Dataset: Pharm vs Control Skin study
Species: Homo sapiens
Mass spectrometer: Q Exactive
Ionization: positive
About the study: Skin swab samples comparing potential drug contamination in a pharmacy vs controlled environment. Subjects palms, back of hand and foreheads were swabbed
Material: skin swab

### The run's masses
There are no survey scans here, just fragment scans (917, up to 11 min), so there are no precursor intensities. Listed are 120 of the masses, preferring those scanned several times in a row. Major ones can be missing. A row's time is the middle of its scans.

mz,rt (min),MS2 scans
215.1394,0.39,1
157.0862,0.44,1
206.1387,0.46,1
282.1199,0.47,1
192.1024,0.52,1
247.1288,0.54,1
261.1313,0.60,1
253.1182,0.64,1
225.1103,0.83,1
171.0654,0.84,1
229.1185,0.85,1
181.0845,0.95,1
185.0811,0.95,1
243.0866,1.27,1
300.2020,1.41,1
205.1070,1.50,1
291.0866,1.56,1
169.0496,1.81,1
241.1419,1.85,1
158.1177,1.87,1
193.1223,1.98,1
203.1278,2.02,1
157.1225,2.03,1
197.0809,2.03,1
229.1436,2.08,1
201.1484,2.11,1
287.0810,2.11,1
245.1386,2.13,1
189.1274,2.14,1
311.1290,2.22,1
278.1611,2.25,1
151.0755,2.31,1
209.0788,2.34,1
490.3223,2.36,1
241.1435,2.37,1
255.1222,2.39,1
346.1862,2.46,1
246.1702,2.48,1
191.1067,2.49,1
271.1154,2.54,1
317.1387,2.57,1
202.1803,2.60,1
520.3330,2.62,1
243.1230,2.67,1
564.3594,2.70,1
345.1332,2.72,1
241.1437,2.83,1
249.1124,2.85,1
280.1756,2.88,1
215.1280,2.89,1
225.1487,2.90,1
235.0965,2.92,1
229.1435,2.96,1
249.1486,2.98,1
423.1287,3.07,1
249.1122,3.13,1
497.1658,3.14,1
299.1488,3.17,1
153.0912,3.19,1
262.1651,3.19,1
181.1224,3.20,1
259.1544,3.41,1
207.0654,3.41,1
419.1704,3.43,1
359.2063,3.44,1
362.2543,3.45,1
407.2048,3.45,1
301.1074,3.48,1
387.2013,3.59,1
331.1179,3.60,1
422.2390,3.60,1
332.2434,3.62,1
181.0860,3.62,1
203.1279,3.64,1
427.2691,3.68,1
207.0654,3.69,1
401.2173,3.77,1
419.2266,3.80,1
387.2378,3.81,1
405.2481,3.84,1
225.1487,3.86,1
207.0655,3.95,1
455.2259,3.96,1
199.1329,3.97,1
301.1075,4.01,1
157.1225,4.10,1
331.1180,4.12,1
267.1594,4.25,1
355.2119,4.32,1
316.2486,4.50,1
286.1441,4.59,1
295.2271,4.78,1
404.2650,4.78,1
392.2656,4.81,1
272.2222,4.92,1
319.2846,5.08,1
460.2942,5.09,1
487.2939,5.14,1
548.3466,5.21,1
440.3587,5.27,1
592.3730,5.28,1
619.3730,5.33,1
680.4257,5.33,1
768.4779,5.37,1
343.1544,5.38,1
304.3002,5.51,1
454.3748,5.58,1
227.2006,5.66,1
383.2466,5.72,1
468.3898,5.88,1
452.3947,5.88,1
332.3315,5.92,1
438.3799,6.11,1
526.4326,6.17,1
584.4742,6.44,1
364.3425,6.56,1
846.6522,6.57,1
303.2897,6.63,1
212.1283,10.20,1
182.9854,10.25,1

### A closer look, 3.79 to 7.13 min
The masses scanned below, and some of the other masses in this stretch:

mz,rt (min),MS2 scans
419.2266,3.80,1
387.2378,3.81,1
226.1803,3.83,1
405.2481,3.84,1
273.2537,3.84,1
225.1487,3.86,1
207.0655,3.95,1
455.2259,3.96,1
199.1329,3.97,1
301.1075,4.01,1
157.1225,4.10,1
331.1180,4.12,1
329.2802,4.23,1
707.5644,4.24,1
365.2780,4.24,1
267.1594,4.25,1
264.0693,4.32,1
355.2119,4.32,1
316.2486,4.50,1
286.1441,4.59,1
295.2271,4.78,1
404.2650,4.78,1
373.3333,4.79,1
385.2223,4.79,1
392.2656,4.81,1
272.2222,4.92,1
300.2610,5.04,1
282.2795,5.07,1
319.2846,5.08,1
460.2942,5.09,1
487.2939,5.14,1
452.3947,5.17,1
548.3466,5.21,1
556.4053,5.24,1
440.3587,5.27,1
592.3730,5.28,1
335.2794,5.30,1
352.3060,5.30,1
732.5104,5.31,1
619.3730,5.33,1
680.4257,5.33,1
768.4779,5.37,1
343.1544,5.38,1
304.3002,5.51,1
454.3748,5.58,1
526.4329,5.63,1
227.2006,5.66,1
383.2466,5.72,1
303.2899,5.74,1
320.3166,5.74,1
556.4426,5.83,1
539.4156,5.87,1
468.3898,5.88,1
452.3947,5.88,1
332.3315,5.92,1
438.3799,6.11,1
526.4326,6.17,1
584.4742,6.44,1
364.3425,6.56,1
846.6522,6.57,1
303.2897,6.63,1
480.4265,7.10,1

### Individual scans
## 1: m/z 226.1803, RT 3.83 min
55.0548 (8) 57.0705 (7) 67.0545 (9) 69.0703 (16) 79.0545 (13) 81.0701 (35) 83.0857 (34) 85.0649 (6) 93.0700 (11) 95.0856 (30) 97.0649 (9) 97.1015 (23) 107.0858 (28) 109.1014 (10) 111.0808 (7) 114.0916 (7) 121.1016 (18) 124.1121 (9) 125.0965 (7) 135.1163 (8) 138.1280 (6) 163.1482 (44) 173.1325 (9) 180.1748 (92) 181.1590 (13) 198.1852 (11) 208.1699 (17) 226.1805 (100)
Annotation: The ion is C13H24NO2+.
Peaks:
- 55.0548 C4H7+
- 57.0705 C4H9+
- 67.0545 C5H7+
- 69.0703 C5H9+
- 79.0545 C6H7+
- 81.0701 C6H9+
- 83.0857 C6H11+
- 85.0649 C5H9O+
- 93.0700 C7H9+
- 95.0856 C7H11+
- 97.0649 C6H9O+
- 97.1015 C7H13+
- 107.0858 C8H11+
- 109.1014 C8H13+
- 111.0808 C7H11O+
- 114.0916 C6H12NO+
- 121.1016 C9H13+
- 124.1121 C8H14N+
- 125.0965 C8H13O+
- 135.1163 C10H15+ (loss of C3H9NO2)
- 138.1280 C9H16N+ (loss of C4H8O2)
- 163.1482 C12H19+ (loss of CH5NO2)
- 173.1325 C13H17+ (loss of 2 H2O + NH3)
- 180.1748 C12H22N+ (loss of CH2O2)
- 181.1590 C12H21O+ (loss of CH3NO)
- 198.1852 C12H24NO+ (loss of CO)
- 208.1699 C13H22NO+ (loss of H2O)
- 226.1805 precursor
Chance of each structure:
- 0.09 13-amino-13-oxotridecanoic acid, NC(=O)CCCCCCCCCCCC(=O)O as [M+H-H2O]+ (in silico)
- 0.03 azacyclotetradecane-2,14-dione, O=C1CCCCCCCCCCCC(=O)N1 as [M+H]+
- 0.03 12-(methylamino)-12-oxododecanoic acid, CNC(=O)CCCCCCCCCCC(=O)O as [M+H-H2O]+
- 0.85 none of these

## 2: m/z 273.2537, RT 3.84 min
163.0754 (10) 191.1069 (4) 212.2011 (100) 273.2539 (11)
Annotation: The ion is C15H33N2O2+.
Peaks:
- 212.2011 C13H26NO+ (loss of C2H7NO)
- 273.2539 precursor

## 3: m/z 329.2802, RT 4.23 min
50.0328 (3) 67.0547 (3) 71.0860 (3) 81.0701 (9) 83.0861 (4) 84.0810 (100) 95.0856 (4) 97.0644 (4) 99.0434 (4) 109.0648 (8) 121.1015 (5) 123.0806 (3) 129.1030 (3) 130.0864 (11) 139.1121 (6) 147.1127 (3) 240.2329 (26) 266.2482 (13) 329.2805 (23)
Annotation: [M+H]+ of C18H36N2O3; a weak lead is Lauroyl Lysine, CCCCCCCCCCCC(=O)NCCCCC(N)C(=O)O or something close to it. Class: Carboxylic acids and derivatives.
Peaks:
- 81.0701 C6H9+
- 84.0810 C5H10N+
- 97.0644 C6H9O+
- 109.0648 C7H9O+
- 121.1015 C9H13+
- 130.0864 C6H12NO2+
- 139.1121 C9H15O+
- 240.2329 C15H30NO+ (loss of C3H7NO2)
- 266.2482 C17H32NO+ (loss of CH5NO2)
- 329.2805 precursor

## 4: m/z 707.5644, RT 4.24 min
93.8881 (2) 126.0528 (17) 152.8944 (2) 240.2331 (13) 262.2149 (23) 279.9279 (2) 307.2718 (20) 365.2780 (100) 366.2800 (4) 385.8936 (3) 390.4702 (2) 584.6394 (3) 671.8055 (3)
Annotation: The ion is C38H76N4NaO6+. Class: Carboxylic acids and derivatives.
Peaks:
- 126.0528 C4H9NNaO2+
- 240.2331 C15H30NO+
- 262.2149 C15H29NNaO+
- 365.2780 C19H38N2NaO3+

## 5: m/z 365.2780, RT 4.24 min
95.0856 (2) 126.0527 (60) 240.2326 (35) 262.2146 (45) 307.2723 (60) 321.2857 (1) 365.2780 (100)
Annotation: Lauramidopropyl betaine, CCCCCCCCCCCC(=O)NCCC[N+](C)(C)CC(=O)[O-] or a close isomer (C19H38N2O3, [M+Na]+). Class: Carboxylic acids and derivatives.
Peaks:
- 126.0527 C4H9NNaO2+
- 240.2326 C15H30NO+
- 262.2146 C15H29NNaO+
- 307.2723 C17H36N2NaO+ (loss of C2H2O2)
- 365.2780 precursor

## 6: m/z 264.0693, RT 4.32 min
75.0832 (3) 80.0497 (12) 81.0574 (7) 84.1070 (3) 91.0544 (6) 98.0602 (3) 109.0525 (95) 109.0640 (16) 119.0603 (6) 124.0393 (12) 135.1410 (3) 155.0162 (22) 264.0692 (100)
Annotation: Likely formula C13H13NO3S ([M+H]+, ion C13H14NO3S+). Class: Benzene and substituted derivatives.
Peaks:
- 80.0497 C5H6N+
- 91.0544 C7H7+
- 109.0525 C6H7NO+•
- 109.0640 C7H9O+
- 124.0393 C6H6NO2+
- 155.0162 C7H7O2S+
- 264.0692 precursor
Chance of each structure for C13H13NO3S [M+H]+:
- 0.06 (3-aminophenyl) 4-methylbenzenesulfonate, Cc1ccc(S(=O)(=O)Oc2cccc(N)c2)cc1
- 0.04 N-(3-hydroxyphenyl)-4-methylbenzenesulfonamide, Cc1ccc(S(=O)(=O)Nc2cccc(O)c2)cc1
- 0.90 none of these

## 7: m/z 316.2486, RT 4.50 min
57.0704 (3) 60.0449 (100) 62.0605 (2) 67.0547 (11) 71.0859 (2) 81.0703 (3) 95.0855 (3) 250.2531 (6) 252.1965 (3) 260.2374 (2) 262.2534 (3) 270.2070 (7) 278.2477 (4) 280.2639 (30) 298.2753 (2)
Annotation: The ion is C17H34NO4+.
Peaks:
- 60.0449 C2H6NO+
- 67.0547 C5H7+
- 270.2070 C15H28NO3+ (loss of C2H6O)

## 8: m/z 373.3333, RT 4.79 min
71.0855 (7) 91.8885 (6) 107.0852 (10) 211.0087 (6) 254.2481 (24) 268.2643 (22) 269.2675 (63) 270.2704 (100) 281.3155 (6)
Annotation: Small ions: 107.0852 C8H11+, 71.0855 C5H11+.

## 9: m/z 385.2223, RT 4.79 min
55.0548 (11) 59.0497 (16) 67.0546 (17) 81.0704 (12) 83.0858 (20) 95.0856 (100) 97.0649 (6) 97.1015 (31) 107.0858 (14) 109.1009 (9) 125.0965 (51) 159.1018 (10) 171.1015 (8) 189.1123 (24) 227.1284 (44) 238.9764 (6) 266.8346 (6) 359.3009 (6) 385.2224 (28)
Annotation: Formula only (level 4): ion C20H33O7+; adduct uncertain.
Peaks:
- 55.0548 C4H7+
- 59.0497 C3H7O+
- 67.0546 C5H7+
- 81.0704 C6H9+
- 83.0858 C6H11+
- 95.0856 C7H11+
- 97.0649 C6H9O+
- 97.1015 C7H13+
- 107.0858 C8H11+
- 109.1009 C8H13+
- 125.0965 C8H13O+
- 159.1018 C8H15O3+
- 171.1015 C9H15O3+
- 189.1123 C9H17O4+
- 227.1284 C12H19O4+
- 385.2224 precursor

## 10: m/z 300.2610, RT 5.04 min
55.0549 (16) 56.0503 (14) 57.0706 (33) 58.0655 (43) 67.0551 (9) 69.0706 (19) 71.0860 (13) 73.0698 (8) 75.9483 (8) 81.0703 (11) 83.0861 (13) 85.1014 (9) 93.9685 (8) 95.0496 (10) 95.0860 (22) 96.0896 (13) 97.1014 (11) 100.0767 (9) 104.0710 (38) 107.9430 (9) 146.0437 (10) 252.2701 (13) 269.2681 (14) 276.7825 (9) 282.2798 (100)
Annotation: Small ions: 97.1014 C7H13+, 95.0860 C7H11+, 95.0496 C6H7O+, 85.1014 C6H13+, 83.0861 C6H11+, 81.0703 C6H9+, 71.0860 C5H11+, 58.0655 C3H8N+.

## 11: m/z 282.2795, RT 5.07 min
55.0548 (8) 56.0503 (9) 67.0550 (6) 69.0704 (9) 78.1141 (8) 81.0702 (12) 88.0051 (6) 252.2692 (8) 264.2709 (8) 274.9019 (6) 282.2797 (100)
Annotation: Likely formula C18H35NO ([M+H]+, ion C18H36NO+).
Peaks:
- 55.0548 C4H7+
- 56.0503 C3H6N+
- 67.0550 C5H7+
- 69.0704 C5H9+
- 81.0702 C6H9+
- 252.2692 C17H34N+ (loss of CH2O)
- 282.2797 precursor

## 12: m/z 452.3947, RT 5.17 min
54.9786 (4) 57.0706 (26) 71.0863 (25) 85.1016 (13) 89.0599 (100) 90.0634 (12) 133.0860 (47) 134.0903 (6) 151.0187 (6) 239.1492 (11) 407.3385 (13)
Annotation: Likely formula C24H50O6 ([M+NH4]+, ion C24H54NO6+). Class: Organooxygen compounds.
Peaks:
- 57.0706 C4H9+
- 71.0863 C5H11+
- 85.1016 C6H13+
- 239.1492 C10H23O6+
Chance of each structure for C24H50O6 [M+NH4]+:
- 0.60 CCCCCCCCCCCCCCOCCOCCOCCOCCOCCO
- 0.40 none of these

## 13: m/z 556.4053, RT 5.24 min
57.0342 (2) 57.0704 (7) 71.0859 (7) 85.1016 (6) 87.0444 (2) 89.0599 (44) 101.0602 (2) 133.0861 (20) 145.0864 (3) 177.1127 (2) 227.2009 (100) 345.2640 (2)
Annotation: Likely formula C27H54O10 ([M+NH4]+, ion C27H58NO10+). Class: Glycerolipids.
Peaks:
- 57.0704 C4H9+
- 71.0859 C5H11+
- 85.1016 C6H13+
- 89.0599 C4H9O2+
- 133.0861 C6H13O3+
- 227.2009 C14H27O2+
Chance of each structure for C27H54O10 [M+NH4]+:
- 0.09 CCCCCCCCCCCC(=O)OCCOCC(O)COCCOCCOCCOCCOCCO (in silico)
- 0.07 CCCCCCCCCCCC(=O)OCCOCCOCC(O)COCCOCCOCCOCCO (in silico)
- 0.84 none of these

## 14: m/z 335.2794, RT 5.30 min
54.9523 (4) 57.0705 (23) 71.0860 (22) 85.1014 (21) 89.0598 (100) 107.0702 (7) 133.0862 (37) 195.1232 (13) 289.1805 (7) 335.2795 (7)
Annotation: The ion is C18H39O5+. Class: Organooxygen compounds.
Peaks:
- 57.0705 C4H9+
- 71.0860 C5H11+
- 85.1014 C6H13+
- 107.0702 C4H11O3+
- 195.1232 C8H19O5+
- 335.2795 precursor

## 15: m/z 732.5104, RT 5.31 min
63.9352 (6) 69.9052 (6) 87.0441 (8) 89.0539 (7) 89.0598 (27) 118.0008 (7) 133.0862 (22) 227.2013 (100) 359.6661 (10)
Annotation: Likely formula C35H70O14 ([M+NH4]+, ion C35H74NO14+).
Peaks:
- 87.0441 C4H7O2+
- 89.0598 C4H9O2+
- 133.0862 C6H13O3+
- 227.2013 C14H27O2+
Chance of each structure for C35H70O14 [M+NH4]+:
- 0.06 CCCCCCCCCCCC(=O)OCCOCCOCCOCCOCCOCCOCCOCCOCCOCCOCC(O)CO (in silico)
- 0.05 CCCCCCCCCCCC(=O)OCCOCCOCCOCCOCCOCCOCC(O)COCCOCCOCCOCCO (in silico)
- 0.04 CCCCCCCCCCCC(=O)OCCOCC(O)COCCOCCOCCOCCOCCOCCOCCOCCOCCO (in silico)
- 0.85 none of these

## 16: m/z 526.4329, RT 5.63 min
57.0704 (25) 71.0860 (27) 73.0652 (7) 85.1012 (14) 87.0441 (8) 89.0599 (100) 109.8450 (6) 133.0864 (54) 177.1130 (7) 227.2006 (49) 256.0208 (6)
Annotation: Likely formula C27H56O8 ([M+NH4]+, ion C27H60NO8+). Class: Organooxygen compounds.
Peaks:
- 57.0704 C4H9+
- 71.0860 C5H11+
- 73.0652 C4H9O+
- 85.1012 C6H13+
- 87.0441 C4H7O2+
- 227.2006 C14H27O2+
Chance of each structure for C27H56O8 [M+NH4]+:
- 0.45 CCCCCCCCCCCCCOCCOCCOCCOCCOCCOCCOCCO
- 0.08 CC(C)CCCCCCCCCCOCCOCCOCCOCCOCCOCCOCCO
- 0.04 CCCCCCCCCCCOCCOCCOCCOCCOCCOCCOCCOCC (in silico)
- 0.03 CCCCCCCCCCCCOCC(C)OCCOCCOCCOCCOCCOCCO
- 0.40 none of these

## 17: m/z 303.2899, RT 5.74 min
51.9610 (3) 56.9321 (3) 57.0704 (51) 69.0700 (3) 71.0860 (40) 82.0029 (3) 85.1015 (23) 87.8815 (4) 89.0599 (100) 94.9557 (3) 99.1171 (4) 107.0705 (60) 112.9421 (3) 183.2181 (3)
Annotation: [M+H]+ of C18H38O3; a weak lead is 2-(2-tetradecoxyethoxy)ethanol, CCCCCCCCCCCCCCOCCOCCO or something close to it. Class: Organooxygen compounds.
Peaks:
- 57.0704 C4H9+
- 71.0860 C5H11+
- 85.1015 C6H13+
- 107.0705 C4H11O3+
Chance of each structure for C18H38O3 [M+H]+:
- 0.35 2-(2-tetradecoxyethoxy)ethanol, CCCCCCCCCCCCCCOCCOCCO
- 0.65 none of these

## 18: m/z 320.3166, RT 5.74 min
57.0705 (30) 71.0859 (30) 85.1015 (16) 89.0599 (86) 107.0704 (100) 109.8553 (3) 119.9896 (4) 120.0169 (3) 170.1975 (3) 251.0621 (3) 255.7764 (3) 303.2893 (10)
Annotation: Appears at about the same time as scan 17, and together they fit one molecule, C18H38O3, as [M+H]+ there and [M+NH4]+ here. The ion is then C18H42NO3+.
Peaks:
- 57.0705 C4H9+
- 71.0859 C5H11+
- 85.1015 C6H13+
- 107.0704 C4H11O3+
- 303.2893 C18H39O3+ (loss of NH3)
Chance of each structure for C18H38O3 [M+NH4]+:
- 0.50 2-(2-tetradecoxyethoxy)ethanol, CCCCCCCCCCCCCCOCCOCCO
- 0.50 none of these

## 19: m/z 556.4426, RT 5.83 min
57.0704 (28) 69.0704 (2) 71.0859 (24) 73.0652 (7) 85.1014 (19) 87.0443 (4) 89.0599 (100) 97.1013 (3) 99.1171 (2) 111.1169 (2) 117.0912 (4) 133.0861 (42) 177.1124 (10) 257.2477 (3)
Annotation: [M+NH4]+ of C28H58O9; probably Octaethylene glycol monododecyl ether, CCCCCCCCCCCCOCCOCCOCCOCCOCCOCCOCCOCCO or a near isomer. Class: Organooxygen compounds.
Peaks:
- 57.0704 C4H9+
- 71.0859 C5H11+
- 73.0652 C4H9O+
- 85.1014 C6H13+
- 87.0443 C4H7O2+
- 89.0599 C4H9O2+
- 117.0912 C6H13O2+
- 133.0861 C6H13O3+
- 177.1124 C8H17O4+

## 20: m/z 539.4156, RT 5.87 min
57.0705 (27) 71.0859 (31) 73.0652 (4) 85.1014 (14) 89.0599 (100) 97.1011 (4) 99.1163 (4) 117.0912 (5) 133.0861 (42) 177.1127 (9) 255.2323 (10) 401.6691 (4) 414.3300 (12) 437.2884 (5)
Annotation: Elutes with scan 19, and the two masses fit one molecule, C28H58O9, as [M+NH4]+ there and [M+H]+ here. That would make the ion C28H59O9+.
Peaks:
- 57.0705 C4H9+
- 71.0859 C5H11+
- 85.1014 C6H13+
- 89.0599 C4H9O2+
- 99.1163 C7H15+
- 117.0912 C6H13O2+
- 133.0861 C6H13O3+
- 177.1127 C8H17O4+
- 255.2323 C16H31O2+
Chance of each structure for C28H58O9 [M+H]+:
- 0.56 Octaethylene glycol monododecyl ether, CCCCCCCCCCCCOCCOCCOCCOCCOCCOCCOCCOCCO
- 0.44 none of these

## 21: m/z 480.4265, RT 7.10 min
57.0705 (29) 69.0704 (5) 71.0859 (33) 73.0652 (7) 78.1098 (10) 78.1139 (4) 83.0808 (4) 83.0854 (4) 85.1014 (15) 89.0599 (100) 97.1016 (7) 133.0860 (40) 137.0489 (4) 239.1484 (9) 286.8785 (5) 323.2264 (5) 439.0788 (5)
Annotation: Likely formula C26H54O6 ([M+NH4]+, ion C26H58NO6+). Class: Organooxygen compounds.
Peaks:
- 57.0705 C4H9+
- 69.0704 C5H9+
- 71.0859 C5H11+
- 73.0652 C4H9O+
- 83.0854 C6H11+
- 85.1014 C6H13+
- 97.1016 C7H13+
- 239.1484 C10H23O6+
Chance of each structure for C26H54O6 [M+NH4]+:
- 0.48 2-[2-[2-[2-(2-hexadecoxyethoxy)ethoxy]ethoxy]ethoxy]ethanol, CCCCCCCCCCCCCCCCOCCOCCOCCOCCOCCO
- 0.52 none of these

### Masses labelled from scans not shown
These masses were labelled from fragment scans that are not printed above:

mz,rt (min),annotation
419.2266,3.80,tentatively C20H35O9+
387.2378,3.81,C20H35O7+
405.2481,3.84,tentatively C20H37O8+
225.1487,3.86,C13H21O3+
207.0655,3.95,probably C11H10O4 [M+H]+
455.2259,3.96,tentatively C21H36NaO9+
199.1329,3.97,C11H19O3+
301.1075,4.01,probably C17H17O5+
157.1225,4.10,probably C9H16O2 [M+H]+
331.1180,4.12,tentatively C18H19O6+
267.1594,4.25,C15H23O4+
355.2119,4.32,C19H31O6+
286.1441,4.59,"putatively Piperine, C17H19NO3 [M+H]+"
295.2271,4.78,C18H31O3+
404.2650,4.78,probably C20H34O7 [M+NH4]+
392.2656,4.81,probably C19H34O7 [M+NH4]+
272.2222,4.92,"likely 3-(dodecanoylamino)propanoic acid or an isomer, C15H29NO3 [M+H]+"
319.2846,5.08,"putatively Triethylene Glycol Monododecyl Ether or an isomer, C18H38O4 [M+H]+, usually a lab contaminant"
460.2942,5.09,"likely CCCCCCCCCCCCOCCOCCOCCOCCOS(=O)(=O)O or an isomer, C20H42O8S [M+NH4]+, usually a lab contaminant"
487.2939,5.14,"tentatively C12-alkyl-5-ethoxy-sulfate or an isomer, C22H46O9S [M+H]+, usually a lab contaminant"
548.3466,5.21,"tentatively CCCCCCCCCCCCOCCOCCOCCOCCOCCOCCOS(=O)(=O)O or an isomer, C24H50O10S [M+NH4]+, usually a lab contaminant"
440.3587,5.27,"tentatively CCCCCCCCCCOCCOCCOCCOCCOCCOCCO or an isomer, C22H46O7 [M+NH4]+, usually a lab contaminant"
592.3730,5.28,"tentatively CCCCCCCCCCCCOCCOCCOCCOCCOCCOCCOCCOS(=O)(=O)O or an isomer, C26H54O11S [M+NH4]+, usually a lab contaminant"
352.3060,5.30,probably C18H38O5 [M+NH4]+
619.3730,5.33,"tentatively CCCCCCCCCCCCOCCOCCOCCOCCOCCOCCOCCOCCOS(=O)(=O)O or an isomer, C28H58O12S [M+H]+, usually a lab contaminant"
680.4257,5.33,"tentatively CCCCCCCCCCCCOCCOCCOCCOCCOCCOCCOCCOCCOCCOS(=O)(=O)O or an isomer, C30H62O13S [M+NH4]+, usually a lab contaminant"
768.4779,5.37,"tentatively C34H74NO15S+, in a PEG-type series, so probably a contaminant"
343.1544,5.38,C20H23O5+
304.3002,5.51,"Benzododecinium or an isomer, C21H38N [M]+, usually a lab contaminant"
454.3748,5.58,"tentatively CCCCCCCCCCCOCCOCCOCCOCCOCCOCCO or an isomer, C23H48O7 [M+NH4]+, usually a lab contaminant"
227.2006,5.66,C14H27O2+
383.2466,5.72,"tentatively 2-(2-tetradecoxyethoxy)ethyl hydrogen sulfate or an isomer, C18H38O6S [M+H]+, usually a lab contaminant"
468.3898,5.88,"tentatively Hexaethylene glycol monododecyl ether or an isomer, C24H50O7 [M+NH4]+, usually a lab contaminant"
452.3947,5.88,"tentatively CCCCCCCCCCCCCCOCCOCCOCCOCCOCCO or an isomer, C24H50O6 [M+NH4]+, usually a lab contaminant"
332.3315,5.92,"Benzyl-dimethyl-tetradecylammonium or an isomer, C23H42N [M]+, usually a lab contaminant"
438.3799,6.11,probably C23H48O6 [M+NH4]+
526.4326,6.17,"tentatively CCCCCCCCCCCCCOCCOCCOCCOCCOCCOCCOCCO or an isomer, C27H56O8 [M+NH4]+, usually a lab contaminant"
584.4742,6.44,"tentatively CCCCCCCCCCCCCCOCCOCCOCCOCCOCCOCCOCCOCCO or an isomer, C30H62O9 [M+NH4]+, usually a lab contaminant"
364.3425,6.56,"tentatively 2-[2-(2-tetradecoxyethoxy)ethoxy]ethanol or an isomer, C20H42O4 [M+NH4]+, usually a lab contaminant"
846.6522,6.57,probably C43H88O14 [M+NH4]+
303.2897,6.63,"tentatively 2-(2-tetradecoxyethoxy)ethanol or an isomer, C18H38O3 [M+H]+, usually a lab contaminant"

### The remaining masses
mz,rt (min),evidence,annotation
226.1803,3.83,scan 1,C13H24NO2+
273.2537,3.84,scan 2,C15H33N2O2+
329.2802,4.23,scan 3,"tentatively Lauroyl Lysine or an isomer, C18H36N2O3 [M+H]+"
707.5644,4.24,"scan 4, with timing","probably [2M+Na]+ of the molecule that gives 365.2780 (Lauramidopropyl betaine or an isomer), usually a lab contaminant"
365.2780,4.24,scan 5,"Lauramidopropyl betaine or an isomer, C19H38N2O3 [M+Na]+, usually a lab contaminant"
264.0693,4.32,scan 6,probably C13H13NO3S [M+H]+
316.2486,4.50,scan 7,C17H34NO4+
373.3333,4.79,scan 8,unknown
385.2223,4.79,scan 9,C20H33O7+
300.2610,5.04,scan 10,unknown
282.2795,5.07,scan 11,probably C18H35NO [M+H]+
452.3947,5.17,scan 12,probably C24H50O6 [M+NH4]+
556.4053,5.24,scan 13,probably C27H54O10 [M+NH4]+
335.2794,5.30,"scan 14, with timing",probably [M+H]+ of the molecule that gives 352.3060 (C18H38O5)
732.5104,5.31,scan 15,probably C35H70O14 [M+NH4]+
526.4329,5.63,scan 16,probably C27H56O8 [M+NH4]+
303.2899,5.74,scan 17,"tentatively 2-(2-tetradecoxyethoxy)ethanol or an isomer, C18H38O3 [M+H]+, usually a lab contaminant"
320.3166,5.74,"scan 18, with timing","probably [M+NH4]+ of the molecule that gives 303.2899 (tentatively 2-(2-tetradecoxyethoxy)ethanol or an isomer), usually a lab contaminant"
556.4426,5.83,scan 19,"likely Octaethylene glycol monododecyl ether or an isomer, C28H58O9 [M+NH4]+, usually a lab contaminant"
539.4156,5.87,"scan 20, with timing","probably [M+H]+ of the molecule that gives 556.4426 (likely Octaethylene glycol monododecyl ether or an isomer), usually a lab contaminant"
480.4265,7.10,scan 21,probably C26H54O6 [M+NH4]+

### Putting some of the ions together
- At 4.24 min, 2 masses probably come from one molecule, Lauramidopropyl betaine or an isomer (C19H38N2O3), usually a lab contaminant: 365.2780 [M+Na]+ and 707.5644 [2M+Na]+.
- At 5.30 min, 2 masses probably come from one molecule, C18H38O5: 352.3060 [M+NH4]+ and 335.2794 [M+H]+.
- At 5.74 min, 2 masses probably come from one molecule, tentatively 2-(2-tetradecoxyethoxy)ethanol or an isomer (C18H38O3), usually a lab contaminant: 303.2899 [M+H]+ and 320.3166 [M+NH4]+.
- At 5.83 min, 2 masses probably come from one molecule, likely Octaethylene glycol monododecyl ether or an isomer (C28H58O9), usually a lab contaminant: 556.4426 [M+NH4]+ and 539.4156 [M+H]+.